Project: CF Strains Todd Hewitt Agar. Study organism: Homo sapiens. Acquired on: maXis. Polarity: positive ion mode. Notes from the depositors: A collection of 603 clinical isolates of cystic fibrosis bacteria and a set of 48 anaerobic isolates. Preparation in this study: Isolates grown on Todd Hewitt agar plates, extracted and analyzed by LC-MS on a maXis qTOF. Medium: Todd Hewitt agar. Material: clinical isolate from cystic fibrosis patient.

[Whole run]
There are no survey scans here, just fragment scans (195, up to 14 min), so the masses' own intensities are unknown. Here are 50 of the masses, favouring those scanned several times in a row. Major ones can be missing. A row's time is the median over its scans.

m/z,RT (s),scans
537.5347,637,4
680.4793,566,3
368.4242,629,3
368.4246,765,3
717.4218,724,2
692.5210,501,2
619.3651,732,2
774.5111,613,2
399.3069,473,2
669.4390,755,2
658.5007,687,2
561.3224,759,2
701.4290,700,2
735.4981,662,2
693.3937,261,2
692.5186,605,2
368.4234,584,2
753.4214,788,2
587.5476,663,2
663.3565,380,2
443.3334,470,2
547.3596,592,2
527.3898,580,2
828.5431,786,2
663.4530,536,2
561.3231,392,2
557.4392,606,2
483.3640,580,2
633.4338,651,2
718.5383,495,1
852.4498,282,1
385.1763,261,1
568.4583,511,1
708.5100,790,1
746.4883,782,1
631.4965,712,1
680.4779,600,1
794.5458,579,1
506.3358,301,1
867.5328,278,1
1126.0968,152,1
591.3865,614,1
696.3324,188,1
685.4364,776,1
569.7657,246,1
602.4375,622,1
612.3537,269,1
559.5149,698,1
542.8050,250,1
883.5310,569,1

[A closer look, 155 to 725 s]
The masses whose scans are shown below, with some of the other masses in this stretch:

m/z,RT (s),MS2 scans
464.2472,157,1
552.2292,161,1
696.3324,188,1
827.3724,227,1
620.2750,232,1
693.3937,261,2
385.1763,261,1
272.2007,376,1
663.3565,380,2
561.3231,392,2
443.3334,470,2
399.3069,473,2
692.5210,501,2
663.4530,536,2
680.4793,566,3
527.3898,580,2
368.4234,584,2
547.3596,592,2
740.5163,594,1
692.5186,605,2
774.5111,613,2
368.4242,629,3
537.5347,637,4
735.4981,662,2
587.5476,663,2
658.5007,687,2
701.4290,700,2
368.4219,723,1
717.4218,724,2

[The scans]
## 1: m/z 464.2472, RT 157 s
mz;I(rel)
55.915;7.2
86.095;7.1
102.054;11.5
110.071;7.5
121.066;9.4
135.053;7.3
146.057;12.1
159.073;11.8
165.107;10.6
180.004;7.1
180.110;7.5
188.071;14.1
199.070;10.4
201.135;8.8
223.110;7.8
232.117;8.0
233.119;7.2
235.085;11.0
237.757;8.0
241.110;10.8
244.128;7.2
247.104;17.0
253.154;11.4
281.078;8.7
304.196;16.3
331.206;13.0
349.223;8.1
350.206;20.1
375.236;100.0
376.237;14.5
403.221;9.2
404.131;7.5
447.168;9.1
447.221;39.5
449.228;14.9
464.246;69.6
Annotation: Mass differences fit NH3 to 447.221. By mass alone: 102.054 C4H8NO2+, 86.095 C5H12N+. No confident formula. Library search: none.

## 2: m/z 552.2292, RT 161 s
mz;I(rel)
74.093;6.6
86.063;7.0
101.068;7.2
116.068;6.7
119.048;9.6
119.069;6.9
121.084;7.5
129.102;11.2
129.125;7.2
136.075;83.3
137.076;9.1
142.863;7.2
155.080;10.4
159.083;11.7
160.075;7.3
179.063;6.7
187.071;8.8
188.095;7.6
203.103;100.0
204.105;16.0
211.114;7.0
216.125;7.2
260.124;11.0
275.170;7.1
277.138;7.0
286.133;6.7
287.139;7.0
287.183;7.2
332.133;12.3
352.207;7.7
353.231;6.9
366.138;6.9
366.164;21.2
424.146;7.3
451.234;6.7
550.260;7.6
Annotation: By mass alone: 119.069 C5H11O3+. No confident formula. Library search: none.

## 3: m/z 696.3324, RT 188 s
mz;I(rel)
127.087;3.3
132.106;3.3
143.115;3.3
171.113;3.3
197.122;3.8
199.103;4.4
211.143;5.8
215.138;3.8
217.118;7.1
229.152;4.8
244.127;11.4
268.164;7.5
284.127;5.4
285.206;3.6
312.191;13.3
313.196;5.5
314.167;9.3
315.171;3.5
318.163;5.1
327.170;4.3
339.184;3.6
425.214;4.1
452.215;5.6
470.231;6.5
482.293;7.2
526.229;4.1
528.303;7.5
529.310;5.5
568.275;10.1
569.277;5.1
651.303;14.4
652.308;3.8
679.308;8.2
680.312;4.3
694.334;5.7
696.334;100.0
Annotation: Ranked ion formulas (unconfirmed): C33H50N3O13+, score 0.15. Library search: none.

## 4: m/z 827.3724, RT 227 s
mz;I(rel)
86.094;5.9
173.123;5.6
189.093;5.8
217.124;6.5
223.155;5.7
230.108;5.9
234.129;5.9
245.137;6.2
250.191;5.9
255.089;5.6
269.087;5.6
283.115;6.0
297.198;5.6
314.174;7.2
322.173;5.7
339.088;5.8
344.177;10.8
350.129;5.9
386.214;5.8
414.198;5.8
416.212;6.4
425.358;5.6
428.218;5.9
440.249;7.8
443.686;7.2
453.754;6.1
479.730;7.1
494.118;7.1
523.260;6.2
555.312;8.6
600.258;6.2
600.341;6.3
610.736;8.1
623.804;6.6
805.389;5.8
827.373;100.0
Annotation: Likely formula C37H56N8O10S ([M+Na]+, ion C37H56N8NaO10S+). This ion alone may not settle the call.

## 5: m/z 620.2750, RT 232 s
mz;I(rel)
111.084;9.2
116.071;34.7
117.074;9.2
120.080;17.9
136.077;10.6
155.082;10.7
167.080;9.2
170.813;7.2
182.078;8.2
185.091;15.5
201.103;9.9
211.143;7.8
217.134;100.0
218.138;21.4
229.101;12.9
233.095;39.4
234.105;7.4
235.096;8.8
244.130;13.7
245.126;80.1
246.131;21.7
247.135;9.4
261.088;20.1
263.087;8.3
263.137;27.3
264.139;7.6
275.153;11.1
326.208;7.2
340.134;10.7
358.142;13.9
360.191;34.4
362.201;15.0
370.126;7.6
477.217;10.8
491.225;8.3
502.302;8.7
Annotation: By mass alone: 120.080 C8H10N+, 116.071 C5H10NO2+. Often a marker: 120.080 (phenylalanine immonium); isomers are possible. No confident formula. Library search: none.

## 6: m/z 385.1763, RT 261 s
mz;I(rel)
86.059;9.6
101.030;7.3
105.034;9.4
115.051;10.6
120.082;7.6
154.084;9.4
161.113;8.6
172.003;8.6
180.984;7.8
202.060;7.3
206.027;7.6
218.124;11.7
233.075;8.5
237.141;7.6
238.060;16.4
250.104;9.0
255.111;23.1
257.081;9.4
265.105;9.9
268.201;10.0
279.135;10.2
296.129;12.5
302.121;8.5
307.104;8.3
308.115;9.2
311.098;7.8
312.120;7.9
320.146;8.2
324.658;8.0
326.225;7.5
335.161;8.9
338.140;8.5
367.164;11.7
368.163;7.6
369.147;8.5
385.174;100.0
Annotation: Mass differences fit H2O to 367.164. Assigned product ions: 367.164 C21H23N2O4+, 296.129 C18H18NO3+, 255.111 C15H15N2O2+, 115.051 C4H7N2O2+. Best ion formula, uncertain: C21H25N2O5+.

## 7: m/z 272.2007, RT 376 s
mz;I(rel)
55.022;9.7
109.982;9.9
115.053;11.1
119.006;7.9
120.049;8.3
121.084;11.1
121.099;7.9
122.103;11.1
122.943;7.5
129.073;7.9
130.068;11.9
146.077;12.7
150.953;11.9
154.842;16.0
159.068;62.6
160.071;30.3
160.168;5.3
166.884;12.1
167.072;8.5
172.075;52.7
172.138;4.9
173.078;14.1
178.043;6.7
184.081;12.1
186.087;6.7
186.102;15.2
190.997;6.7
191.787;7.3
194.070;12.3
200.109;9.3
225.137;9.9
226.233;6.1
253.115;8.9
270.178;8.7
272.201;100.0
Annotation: Tentatively 2-Nonylquinolin-4(1h)-One, CCCCCCCCCc1cc(=O)c2ccccc2[nH]1 or a related isomer (C18H25NO, [M+H]+).

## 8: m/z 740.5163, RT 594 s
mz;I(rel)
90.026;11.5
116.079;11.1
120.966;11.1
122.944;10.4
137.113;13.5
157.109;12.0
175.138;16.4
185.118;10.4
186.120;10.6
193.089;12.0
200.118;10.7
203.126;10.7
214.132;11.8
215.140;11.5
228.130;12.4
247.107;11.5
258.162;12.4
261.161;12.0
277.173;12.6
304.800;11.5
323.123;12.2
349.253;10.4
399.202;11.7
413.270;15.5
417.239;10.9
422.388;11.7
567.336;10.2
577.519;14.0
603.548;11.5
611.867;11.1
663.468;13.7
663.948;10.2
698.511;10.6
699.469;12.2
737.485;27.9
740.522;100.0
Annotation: Best ion formula, uncertain: C39H76NNaO8P+. A better scan would help confirm this.

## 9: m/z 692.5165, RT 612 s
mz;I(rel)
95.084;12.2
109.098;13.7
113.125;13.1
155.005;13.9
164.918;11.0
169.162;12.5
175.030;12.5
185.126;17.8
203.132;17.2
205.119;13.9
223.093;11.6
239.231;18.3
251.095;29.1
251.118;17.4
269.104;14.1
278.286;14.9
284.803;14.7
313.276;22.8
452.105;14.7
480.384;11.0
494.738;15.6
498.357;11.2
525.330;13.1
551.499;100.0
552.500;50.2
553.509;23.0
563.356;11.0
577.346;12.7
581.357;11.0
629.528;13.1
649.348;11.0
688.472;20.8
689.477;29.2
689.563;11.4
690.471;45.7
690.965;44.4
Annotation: Mass differences fit C2H8NO4P to 551.499. The ion is C37H75NO8P+. A better scan would help confirm this.

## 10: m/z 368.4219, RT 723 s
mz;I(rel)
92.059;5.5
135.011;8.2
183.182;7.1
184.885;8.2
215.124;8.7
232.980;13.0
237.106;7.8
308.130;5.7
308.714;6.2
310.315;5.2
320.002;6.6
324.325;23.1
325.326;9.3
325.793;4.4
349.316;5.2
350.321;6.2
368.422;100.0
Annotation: Best ion formula, uncertain: C25H54N+. A better scan would help confirm this.

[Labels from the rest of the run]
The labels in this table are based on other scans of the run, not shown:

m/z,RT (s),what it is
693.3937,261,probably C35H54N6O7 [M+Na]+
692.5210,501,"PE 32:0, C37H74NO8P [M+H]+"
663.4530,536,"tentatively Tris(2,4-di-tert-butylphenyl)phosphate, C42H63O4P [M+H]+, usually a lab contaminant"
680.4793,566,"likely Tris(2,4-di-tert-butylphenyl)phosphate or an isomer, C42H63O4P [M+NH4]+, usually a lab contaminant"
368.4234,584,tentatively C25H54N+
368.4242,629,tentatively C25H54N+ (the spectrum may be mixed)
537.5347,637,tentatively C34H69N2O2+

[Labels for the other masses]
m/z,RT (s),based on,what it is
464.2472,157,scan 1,unknown
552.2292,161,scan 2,unknown
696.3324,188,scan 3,unknown
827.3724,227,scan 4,probably C37H56N8O10S [M+Na]+
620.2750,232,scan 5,unknown
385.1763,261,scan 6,tentatively C21H25N2O5+
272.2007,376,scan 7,"tentatively 2-Nonylquinolin-4(1h)-One or an isomer, C18H25NO [M+H]+"
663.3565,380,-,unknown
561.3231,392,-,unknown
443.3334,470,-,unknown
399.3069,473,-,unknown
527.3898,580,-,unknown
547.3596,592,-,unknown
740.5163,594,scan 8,tentatively C39H76NNaO8P+
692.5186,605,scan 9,probably C37H75NO8P+
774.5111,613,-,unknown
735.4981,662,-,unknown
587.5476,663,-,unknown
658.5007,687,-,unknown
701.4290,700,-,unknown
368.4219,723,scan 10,tentatively C25H54N+
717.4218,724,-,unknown